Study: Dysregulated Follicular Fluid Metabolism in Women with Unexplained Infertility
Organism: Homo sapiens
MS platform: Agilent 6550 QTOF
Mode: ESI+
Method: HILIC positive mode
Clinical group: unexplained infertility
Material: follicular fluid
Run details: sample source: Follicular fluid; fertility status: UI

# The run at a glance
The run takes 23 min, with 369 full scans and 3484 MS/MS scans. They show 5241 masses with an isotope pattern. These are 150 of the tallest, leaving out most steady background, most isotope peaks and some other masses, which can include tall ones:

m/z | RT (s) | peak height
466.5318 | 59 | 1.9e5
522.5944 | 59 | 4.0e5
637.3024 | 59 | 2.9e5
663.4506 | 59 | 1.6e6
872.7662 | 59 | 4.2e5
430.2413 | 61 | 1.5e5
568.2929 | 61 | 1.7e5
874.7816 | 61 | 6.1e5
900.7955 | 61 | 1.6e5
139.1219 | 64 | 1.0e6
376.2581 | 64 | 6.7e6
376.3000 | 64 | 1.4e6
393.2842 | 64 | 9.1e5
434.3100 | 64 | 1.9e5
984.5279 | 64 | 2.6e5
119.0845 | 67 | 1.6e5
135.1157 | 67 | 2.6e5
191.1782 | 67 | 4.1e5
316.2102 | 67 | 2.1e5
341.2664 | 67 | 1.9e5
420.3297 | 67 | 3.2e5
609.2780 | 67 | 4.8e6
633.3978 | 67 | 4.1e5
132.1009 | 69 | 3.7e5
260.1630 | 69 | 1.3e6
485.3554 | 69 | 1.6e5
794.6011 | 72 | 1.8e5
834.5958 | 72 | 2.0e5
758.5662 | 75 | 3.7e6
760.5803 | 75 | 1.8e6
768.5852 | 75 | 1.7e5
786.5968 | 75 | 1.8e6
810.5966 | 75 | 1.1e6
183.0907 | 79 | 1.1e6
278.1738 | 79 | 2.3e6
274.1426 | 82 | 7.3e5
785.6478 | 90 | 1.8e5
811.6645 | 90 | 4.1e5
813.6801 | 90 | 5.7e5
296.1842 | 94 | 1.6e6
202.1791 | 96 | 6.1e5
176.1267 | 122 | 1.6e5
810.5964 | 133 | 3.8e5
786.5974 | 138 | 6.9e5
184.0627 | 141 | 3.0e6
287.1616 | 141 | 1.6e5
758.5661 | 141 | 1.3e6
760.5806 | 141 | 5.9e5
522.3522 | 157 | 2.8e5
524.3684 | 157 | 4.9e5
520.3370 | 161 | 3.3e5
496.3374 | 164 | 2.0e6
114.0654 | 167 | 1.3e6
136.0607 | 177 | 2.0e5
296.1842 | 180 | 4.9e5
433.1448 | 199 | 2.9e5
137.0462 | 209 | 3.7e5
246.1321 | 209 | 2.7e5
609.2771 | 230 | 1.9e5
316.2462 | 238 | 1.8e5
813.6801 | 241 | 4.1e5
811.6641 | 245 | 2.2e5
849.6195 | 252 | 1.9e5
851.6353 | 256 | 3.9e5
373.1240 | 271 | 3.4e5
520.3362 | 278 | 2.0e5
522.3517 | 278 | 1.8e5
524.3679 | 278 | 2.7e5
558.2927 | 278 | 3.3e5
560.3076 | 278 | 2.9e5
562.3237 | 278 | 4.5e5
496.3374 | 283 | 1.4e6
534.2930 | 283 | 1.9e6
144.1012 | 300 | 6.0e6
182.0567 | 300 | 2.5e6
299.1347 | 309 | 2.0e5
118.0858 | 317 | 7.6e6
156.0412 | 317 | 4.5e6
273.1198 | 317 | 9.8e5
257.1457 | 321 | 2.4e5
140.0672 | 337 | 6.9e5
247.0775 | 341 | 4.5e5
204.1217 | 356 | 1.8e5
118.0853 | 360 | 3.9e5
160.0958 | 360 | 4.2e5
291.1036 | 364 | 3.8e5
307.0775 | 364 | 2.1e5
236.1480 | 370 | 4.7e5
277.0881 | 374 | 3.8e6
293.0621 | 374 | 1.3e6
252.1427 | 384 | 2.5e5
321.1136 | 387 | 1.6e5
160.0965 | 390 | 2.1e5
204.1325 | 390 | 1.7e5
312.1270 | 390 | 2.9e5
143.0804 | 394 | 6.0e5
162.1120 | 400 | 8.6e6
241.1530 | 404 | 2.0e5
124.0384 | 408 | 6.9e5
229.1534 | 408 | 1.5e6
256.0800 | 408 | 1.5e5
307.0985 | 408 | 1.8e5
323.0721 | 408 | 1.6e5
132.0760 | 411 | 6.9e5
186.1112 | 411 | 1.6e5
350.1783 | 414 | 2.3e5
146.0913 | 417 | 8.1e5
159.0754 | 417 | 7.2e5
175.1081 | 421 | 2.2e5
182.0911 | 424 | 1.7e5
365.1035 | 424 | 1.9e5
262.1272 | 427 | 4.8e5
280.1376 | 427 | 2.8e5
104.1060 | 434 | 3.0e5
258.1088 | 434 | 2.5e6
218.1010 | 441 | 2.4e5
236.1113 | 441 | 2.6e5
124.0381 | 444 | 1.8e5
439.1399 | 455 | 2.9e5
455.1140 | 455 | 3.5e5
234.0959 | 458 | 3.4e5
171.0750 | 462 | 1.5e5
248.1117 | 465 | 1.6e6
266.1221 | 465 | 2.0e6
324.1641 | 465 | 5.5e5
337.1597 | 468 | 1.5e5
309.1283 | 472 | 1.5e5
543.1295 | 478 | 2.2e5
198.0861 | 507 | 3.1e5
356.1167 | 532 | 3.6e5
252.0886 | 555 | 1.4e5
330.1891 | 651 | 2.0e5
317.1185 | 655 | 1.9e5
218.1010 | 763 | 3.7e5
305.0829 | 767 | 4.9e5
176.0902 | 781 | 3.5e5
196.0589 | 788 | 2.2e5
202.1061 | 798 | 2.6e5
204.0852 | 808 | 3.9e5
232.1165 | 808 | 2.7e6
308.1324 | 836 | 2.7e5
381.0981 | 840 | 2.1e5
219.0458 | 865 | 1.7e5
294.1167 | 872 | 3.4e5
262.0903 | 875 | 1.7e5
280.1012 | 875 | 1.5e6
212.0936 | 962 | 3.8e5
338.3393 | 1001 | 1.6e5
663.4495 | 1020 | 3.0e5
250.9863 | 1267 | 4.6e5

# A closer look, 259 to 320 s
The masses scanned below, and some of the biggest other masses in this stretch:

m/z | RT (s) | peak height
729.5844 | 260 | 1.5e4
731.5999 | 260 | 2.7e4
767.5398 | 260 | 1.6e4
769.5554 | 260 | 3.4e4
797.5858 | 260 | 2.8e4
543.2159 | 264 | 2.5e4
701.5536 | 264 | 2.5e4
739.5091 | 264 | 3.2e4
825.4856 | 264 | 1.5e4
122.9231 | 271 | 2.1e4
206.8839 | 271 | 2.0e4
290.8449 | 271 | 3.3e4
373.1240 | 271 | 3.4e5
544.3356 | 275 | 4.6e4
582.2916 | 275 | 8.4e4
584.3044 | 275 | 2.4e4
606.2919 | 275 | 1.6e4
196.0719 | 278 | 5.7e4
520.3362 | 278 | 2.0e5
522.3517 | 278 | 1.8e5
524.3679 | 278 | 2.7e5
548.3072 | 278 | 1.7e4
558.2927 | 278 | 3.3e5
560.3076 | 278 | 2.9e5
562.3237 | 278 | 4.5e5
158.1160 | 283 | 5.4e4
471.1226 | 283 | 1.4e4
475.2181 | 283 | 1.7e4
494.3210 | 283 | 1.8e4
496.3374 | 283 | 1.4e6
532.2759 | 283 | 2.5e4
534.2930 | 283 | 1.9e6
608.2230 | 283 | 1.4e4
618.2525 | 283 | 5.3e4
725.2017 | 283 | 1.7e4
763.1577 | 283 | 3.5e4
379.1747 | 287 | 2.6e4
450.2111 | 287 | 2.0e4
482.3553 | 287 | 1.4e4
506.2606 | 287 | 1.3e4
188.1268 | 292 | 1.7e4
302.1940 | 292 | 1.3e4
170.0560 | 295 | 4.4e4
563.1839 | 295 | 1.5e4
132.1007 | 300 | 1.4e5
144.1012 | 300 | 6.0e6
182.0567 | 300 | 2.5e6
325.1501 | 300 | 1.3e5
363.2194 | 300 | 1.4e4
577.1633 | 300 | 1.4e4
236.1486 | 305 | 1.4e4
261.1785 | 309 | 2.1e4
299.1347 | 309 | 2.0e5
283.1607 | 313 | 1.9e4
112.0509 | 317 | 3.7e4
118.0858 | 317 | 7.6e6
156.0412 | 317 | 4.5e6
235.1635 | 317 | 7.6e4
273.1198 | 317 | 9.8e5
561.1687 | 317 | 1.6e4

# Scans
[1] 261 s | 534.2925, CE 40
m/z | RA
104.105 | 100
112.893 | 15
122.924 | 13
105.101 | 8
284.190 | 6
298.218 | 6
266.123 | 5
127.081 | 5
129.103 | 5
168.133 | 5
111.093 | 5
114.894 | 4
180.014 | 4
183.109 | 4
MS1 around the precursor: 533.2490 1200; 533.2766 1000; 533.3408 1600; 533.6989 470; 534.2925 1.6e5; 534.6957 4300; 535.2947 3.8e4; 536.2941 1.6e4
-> Likely the lipid LPC 16:0 (C24H50NO7P, [M+K]+). A better scan would help confirm this.
Assigned peaks:
- m/z 104.105 C5H14NO+

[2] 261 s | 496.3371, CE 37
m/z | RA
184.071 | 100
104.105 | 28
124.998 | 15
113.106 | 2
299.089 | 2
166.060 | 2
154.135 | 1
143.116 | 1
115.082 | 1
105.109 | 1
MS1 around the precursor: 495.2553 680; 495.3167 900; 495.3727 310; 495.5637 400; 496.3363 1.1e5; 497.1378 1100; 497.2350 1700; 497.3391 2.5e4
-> Comes out with scan 1, and together they fit one molecule, C24H50NO7P, as [M+K]+ there and [M+H]+ here. LPC 16:0, C24H50NO7P, [M+H]+; lysophosphatidylcholine by its class-specific fragments. Branching and the place of the chain on the backbone are not determined.
Assigned peaks:
- m/z 184.071 C5H15NO4P+
- m/z 124.998 C2H6O4P+
- m/z 104.105 C5H14NO+

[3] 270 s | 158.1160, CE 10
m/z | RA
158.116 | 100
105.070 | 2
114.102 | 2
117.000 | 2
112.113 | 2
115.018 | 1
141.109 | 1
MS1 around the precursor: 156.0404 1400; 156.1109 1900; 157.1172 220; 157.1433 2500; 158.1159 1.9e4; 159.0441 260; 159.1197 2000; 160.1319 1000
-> Tentative composition C8H16NO2+. A better scan would help confirm this.

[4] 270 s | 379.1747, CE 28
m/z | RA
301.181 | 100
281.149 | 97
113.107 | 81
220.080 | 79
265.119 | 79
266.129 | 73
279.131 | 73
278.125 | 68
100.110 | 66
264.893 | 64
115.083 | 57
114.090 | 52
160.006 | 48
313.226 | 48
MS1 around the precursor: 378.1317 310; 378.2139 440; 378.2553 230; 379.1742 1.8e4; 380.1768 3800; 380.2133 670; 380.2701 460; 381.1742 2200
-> Tentative composition C18H24FN4O4+. Another ion of the same compound would help confirm this.

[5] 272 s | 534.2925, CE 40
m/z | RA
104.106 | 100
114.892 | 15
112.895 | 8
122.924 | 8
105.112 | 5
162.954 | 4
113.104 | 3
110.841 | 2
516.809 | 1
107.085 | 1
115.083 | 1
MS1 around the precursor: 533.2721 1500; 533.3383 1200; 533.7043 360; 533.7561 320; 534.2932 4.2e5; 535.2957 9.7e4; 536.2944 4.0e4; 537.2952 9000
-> Likely the lipid LPC 16:0 (C24H50NO7P, [M+K]+). Another ion of the same compound would help confirm this.
Assigned peaks:
- m/z 162.954 C2H5KO4P+
- m/z 104.106 C5H14NO+

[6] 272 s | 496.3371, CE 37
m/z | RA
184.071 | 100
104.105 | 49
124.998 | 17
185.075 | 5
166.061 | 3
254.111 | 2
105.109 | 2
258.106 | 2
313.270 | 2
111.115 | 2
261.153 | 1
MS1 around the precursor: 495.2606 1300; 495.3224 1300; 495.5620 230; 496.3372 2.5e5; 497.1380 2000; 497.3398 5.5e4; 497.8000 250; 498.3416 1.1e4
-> Comes out with scan 1, and together they fit one molecule, C24H50NO7P, as [M+K]+ there and [M+H]+ here. Level 3: LPC 16:0 | C24H50NO7P | [M+H]+. The spectrum gives chain length, not branching or attachment site.
Assigned peaks:
- m/z 184.071 C5H15NO4P+
- m/z 124.998 C2H6O4P+
- m/z 104.105 C5H14NO+

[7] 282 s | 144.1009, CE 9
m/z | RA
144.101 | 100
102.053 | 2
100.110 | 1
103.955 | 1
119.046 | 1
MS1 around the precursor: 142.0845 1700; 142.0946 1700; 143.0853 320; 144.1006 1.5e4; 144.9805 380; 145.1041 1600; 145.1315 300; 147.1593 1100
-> Composition C7H14NO2+; not identified further. A better scan would help confirm this.

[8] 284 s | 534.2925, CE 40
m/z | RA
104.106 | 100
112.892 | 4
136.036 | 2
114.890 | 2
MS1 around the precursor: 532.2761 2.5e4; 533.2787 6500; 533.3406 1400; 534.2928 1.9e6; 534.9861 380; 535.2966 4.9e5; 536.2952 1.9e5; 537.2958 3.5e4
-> Likely the lipid LPC 16:0 (C24H50NO7P, [M+K]+). A better scan would help confirm this.
Assigned peaks:
- m/z 104.106 C5H14NO+

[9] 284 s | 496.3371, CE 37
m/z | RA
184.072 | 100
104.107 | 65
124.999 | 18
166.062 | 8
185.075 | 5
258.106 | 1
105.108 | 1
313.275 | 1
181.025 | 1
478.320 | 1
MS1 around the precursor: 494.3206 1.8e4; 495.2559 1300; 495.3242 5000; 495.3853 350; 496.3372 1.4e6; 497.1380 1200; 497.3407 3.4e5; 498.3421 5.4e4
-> This mass peaks at the same time as that of scan 1, and together they fit one molecule, C24H50NO7P, as [M+K]+ there and [M+H]+ here. [M+H]+ of LPC 16:0, C24H50NO7P (rule-based lipid annotation).
Assigned peaks:
- m/z 184.072 C5H15NO4P+
- m/z 166.062 C5H13NO3P+
- m/z 124.999 C2H6O4P+
- m/z 104.107 C5H14NO+

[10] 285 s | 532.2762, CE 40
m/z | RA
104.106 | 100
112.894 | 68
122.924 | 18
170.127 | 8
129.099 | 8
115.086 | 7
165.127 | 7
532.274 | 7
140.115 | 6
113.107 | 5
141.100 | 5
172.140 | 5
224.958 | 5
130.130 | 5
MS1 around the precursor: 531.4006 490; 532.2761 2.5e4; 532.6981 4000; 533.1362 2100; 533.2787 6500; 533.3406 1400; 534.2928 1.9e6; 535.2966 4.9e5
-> By mass alone: 170.127 C8H16N3O+, 104.106 C5H14NO+. Possible markers: 104.106 (choline).

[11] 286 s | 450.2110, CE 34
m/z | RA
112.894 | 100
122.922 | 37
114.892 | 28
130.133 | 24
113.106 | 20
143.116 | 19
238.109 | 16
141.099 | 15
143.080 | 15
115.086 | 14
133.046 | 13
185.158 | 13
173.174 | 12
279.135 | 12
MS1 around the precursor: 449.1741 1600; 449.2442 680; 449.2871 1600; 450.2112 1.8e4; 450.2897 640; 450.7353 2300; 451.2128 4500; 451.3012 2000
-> By mass alone: 173.174 C8H21N4+, 143.080 C6H11N2O2+, 115.086 C5H11N2O+, 113.106 C6H13N2+.

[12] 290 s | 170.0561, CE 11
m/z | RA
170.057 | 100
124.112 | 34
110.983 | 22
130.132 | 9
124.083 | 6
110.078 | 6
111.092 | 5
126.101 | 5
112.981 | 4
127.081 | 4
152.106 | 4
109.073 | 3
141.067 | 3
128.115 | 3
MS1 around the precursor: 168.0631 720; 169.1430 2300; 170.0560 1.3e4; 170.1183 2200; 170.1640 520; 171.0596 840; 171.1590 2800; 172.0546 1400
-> Losses from the precursor: C3H9N to 110.983.

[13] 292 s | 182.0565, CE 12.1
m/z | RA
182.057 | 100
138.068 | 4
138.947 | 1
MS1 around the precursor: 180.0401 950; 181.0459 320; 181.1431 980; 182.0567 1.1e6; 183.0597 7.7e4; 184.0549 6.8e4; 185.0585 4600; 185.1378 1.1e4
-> Appears at about the same time as scan 7, and together they fit one molecule, C7H13NO2, as [M+H]+ there and [M+K]+ here. So this ion is probably C7H13KNO2+.

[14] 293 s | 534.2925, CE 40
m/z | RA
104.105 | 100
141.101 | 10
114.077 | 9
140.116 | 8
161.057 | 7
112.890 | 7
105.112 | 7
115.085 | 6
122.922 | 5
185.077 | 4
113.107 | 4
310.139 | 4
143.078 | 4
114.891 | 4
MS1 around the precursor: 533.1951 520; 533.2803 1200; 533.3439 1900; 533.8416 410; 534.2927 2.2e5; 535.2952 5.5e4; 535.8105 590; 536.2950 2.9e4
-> Likely the lipid LPC 16:0 (C24H50NO7P, [M+K]+). Another ion of the same compound would help confirm this.
Assigned peaks:
- m/z 104.105 C5H14NO+

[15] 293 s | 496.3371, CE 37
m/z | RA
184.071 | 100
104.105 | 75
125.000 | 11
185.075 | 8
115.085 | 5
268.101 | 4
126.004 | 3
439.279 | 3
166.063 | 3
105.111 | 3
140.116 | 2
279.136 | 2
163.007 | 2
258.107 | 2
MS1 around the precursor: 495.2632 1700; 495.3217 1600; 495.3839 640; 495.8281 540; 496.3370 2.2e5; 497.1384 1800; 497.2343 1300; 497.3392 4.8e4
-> This mass peaks at the same time as that of scan 1, and the two masses fit one molecule, C24H50NO7P, as [M+K]+ there and [M+H]+ here. Level 3: LPC 16:0 | C24H50NO7P | [M+H]+.
Assigned peaks:
- m/z 184.071 C5H15NO4P+
- m/z 104.105 C5H14NO+

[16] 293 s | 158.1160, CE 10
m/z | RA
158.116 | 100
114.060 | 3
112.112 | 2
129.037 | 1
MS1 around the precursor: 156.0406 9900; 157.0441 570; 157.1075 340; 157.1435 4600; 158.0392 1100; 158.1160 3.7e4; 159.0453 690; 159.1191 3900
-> Composition C8H16NO2+; not identified further. A better scan would help confirm this.

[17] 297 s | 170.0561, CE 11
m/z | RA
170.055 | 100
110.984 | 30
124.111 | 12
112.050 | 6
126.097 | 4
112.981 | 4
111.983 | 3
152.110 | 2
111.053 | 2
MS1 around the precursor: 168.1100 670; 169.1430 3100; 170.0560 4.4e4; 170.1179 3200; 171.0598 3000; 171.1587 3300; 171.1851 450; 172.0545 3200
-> Losses from the precursor: C3H9N to 110.984. By mass alone: 112.050 C4H6N3O+.

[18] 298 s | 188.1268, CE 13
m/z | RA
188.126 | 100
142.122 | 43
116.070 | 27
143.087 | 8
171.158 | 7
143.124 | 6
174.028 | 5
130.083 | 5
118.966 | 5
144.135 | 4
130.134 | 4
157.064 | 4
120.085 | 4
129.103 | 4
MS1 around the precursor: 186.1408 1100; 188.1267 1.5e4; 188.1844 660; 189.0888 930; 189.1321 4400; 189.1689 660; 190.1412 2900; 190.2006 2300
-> Losses from the precursor: CH2O2 to 142.122.

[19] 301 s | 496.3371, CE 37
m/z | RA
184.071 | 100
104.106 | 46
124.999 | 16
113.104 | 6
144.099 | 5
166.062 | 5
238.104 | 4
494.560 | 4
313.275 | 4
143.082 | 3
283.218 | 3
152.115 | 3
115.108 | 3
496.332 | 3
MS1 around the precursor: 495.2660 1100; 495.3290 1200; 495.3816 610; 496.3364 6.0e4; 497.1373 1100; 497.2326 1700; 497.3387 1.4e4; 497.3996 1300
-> This mass peaks at the same time as that of scan 1, and together they fit one molecule, C24H50NO7P, as [M+K]+ there and [M+H]+ here. lysophosphatidylcholine; LPC 16:0; C24H50NO7P; [M+H]+. Branching and the place of the chain on the backbone are not determined.
Assigned peaks:
- m/z 496.332 C24H51NO7P+ precursor
- m/z 238.104 C12H16NO4+
- m/z 184.071 C5H15NO4P+
- m/z 124.999 C2H6O4P+
- m/z 104.106 C5H14NO+

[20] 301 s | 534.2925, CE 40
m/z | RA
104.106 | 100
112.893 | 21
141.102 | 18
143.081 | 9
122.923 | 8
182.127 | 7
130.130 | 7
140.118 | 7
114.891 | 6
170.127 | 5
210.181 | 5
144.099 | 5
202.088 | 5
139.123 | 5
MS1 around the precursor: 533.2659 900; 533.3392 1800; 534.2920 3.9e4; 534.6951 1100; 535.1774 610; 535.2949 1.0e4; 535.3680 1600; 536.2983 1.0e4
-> Tentative composition C24H50KNO7P+. Another ion of the same compound would help confirm this.
Assigned peaks:
- m/z 104.106 C5H14NO+

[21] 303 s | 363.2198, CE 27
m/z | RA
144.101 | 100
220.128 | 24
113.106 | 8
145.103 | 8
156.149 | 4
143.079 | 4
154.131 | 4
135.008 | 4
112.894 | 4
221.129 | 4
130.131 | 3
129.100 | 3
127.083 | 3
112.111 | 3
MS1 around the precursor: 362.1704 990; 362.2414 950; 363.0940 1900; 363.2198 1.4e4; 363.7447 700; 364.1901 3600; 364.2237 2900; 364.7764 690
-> By mass alone: 144.101 C7H14NO2+, 113.106 C6H13N2+.

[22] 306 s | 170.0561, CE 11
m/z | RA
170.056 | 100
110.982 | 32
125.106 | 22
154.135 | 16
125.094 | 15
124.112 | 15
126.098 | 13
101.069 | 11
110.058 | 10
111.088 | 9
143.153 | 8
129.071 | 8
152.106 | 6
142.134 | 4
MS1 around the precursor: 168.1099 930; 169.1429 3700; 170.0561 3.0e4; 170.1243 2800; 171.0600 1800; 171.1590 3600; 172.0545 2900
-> Losses from the precursor: C3H9N to 110.982.

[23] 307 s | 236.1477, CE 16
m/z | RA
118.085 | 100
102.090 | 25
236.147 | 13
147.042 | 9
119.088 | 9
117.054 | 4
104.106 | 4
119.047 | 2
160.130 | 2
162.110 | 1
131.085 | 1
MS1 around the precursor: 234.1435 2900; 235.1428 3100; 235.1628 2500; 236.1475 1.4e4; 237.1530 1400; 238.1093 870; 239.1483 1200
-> Tentative composition C10H22NO5+.
Assigned peaks:
- m/z 236.147 C10H22NO5+ precursor
- m/z 118.085 C5H12NO2+
- m/z 117.054 C5H9O3+
- m/z 102.090 C5H12NO+

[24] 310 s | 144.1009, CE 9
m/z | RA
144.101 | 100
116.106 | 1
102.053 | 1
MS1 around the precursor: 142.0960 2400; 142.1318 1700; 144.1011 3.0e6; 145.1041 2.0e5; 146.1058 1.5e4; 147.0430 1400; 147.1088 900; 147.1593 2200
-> Composition C7H14NO2+; not identified further.
Assigned peaks:
- m/z 144.101 C7H14NO2+ precursor
- m/z 116.106 C6H14NO+ loss of CO
- m/z 102.053 C4H8NO2+ loss of C3H6

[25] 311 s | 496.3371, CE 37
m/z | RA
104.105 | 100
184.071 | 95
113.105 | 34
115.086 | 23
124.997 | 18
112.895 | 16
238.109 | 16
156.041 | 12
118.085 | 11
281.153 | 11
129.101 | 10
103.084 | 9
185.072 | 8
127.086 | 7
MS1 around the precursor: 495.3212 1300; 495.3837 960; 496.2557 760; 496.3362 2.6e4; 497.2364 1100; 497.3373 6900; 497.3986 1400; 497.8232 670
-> This mass peaks at the same time as that of scan 1, and together they fit one molecule, C24H50NO7P, as [M+K]+ there and [M+H]+ here. lysophosphatidylcholine; LPC 16:0; C24H50NO7P; [M+H]+.
Assigned peaks:
- m/z 184.071 C5H15NO4P+
- m/z 156.041 C3H11NO4P+
- m/z 118.085 C5H12NO2+
- m/z 104.105 C5H14NO+

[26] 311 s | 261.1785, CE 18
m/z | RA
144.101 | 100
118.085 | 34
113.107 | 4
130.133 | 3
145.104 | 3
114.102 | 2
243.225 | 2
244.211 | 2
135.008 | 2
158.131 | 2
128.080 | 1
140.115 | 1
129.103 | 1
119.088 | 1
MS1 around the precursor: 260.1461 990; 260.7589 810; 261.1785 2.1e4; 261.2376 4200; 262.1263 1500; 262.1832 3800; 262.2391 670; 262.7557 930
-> Composition C12H25N2O4+; not identified further.
Assigned peaks:
- m/z 144.101 C7H14NO2+
- m/z 118.085 C5H12NO2+
- m/z 113.107 C6H13N2+

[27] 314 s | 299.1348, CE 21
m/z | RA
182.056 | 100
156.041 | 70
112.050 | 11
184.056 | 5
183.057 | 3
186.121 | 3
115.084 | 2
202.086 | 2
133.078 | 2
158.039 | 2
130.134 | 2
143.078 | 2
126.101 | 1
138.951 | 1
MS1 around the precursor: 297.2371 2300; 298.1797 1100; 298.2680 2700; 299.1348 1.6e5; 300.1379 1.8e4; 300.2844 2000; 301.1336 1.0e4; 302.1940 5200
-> Appears at about the same time as scan 26, and the two masses fit one molecule, C12H24N2O4, as [M+H]+ there and [M+K]+ here. So this ion is probably C12H24KN2O4+.
Assigned peaks:
- m/z 182.056 C7H13KNO2+
- m/z 156.041 C5H11KNO2+

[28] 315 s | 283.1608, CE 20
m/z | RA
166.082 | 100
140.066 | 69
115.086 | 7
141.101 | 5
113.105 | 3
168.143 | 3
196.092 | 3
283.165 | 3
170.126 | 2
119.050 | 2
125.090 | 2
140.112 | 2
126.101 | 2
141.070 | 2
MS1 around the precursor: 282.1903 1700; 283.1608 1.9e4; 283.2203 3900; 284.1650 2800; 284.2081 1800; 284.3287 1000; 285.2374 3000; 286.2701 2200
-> Elutes with scan 26, and the two masses fit one molecule, C12H24N2O4, as [M+H]+ there and [M+Na]+ here. That would make the ion C12H24N2NaO4+.
Assigned peaks:
- m/z 166.082 C7H13NNaO2+
- m/z 141.101 C7H13N2O+
- m/z 140.066 C5H11NNaO2+
- m/z 115.086 C5H11N2O+

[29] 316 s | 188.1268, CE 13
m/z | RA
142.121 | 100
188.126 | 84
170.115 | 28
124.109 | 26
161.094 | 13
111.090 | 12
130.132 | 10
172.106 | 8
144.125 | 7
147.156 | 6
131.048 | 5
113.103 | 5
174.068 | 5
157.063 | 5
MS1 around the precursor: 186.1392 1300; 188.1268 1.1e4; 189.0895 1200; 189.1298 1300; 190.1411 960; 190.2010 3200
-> C9H18NO3+; most likely C9H17NO3 as [M+H]+. No structure assigned. Class: Carboxylic acids and derivatives.
Assigned peaks:
- m/z 188.126 C9H18NO3+ precursor
- m/z 170.115 C9H16NO2+ loss of H2O
- m/z 142.121 C8H16NO+ loss of CH2O2

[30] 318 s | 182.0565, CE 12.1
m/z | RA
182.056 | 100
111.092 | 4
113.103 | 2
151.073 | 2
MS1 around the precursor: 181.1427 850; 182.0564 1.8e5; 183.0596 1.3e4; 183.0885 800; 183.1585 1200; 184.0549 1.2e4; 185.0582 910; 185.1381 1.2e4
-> This mass peaks at the same time as that of scan 7, and the two masses fit one molecule, C7H13NO2, as [M+H]+ there and [M+K]+ here. So this ion is probably C7H13KNO2+.

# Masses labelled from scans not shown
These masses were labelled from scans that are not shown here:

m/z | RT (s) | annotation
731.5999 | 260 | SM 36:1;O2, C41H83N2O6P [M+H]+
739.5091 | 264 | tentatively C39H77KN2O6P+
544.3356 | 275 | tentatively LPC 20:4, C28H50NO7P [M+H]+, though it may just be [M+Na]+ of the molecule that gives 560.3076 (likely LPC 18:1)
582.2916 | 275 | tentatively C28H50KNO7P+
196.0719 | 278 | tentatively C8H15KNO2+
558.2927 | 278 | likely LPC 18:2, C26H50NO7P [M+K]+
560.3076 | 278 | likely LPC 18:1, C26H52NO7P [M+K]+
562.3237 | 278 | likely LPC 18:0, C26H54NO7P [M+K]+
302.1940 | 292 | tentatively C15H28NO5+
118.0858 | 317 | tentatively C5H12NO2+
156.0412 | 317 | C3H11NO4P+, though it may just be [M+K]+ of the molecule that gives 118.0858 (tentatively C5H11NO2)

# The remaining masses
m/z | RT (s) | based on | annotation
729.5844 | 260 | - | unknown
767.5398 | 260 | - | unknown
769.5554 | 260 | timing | probably [M+K]+ of the molecule that gives 731.5999 (SM 36:1;O2)
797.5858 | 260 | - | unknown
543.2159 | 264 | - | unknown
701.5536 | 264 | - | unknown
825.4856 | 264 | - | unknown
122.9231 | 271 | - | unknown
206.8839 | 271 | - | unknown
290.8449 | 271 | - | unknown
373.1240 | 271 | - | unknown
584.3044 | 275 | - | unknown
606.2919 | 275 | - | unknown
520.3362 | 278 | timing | probably [M+H]+ of the molecule that gives 558.2927 (likely LPC 18:2)
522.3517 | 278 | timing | probably [M+H]+ of the molecule that gives 560.3076 (likely LPC 18:1)
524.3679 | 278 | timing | probably [M+H]+ of the molecule that gives 562.3237 (likely LPC 18:0)
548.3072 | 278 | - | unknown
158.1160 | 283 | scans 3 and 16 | tentatively C8H16NO2+
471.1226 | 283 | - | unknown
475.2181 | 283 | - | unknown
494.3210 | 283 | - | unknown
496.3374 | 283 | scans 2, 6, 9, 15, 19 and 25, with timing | probably [M+H]+ of the molecule that gives 534.2930 (likely LPC 16:0)
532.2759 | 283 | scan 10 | unknown
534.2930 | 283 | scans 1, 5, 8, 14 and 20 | likely LPC 16:0, C24H50NO7P [M+K]+
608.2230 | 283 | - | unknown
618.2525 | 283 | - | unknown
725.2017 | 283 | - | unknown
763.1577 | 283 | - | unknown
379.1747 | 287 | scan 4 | tentatively C18H24FN4O4+
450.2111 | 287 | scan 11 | unknown
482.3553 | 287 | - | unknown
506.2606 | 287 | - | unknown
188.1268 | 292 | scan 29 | probably C9H17NO3 [M+H]+
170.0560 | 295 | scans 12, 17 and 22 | unknown
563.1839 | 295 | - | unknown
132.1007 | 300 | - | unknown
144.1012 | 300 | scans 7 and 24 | probably C7H14NO2+, which with 182.0567 and 325.1501 fits [M+H]+ of C7H13NO2
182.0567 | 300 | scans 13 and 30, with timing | probably [M+K]+ of the molecule that gives 144.1012 (C7H13NO2)
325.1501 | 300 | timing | probably [2M+K]+ of the molecule that gives 144.1012 (C7H13NO2)
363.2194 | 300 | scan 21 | unknown
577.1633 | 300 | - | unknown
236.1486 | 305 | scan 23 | tentatively C10H22NO5+
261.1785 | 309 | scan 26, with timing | probably [M+H]+ of the molecule that gives 299.1347 (C12H24N2O4)
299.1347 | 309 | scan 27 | probably C12H24KN2O4+, which with 261.1785 and 283.1607 fits [M+K]+ of C12H24N2O4
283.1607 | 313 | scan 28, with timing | probably [M+Na]+ of the molecule that gives 299.1347 (C12H24N2O4)
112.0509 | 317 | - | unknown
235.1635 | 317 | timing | probably [2M+H]+ of the molecule that gives 118.0858 (tentatively C5H11NO2)
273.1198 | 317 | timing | probably [2M+K]+ of the molecule that gives 118.0858 (tentatively C5H11NO2)
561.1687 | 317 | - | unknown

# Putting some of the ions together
- At 260 s, 2 masses probably come from one molecule, SM 36:1;O2 (C41H83N2O6P): 731.5999 [M+H]+ and 769.5554 [M+K]+.
- At 278 s, 2 masses probably come from one molecule, likely LPC 18:0 (C26H54NO7P): 562.3237 [M+K]+ and 524.3679 [M+H]+.
- At 278 s, 2 masses probably come from one molecule, likely LPC 18:2 (C26H50NO7P): 558.2927 [M+K]+ and 520.3362 [M+H]+.
- At 278 s, 2 masses probably come from one molecule, likely LPC 18:1 (C26H52NO7P): 560.3076 [M+K]+ and 522.3517 [M+H]+.
- At 283 s, 2 masses probably come from one molecule, likely LPC 16:0 (C24H50NO7P): 534.2930 [M+K]+ and 496.3374 [M+H]+.
- At 300 s, 3 masses probably come from one molecule, C7H13NO2: 144.1012 [M+H]+, 182.0567 [M+K]+ and 325.1501 [2M+K]+.
- At 309 s, 3 masses probably come from one molecule, C12H24N2O4: 299.1347 [M+K]+, 261.1785 [M+H]+ and 283.1607 [M+Na]+.
- At 317 s, 3 masses probably come from one molecule, C5H11NO2: 118.0858 [M+H]+, 235.1635 [2M+H]+ and 273.1198 [2M+K]+.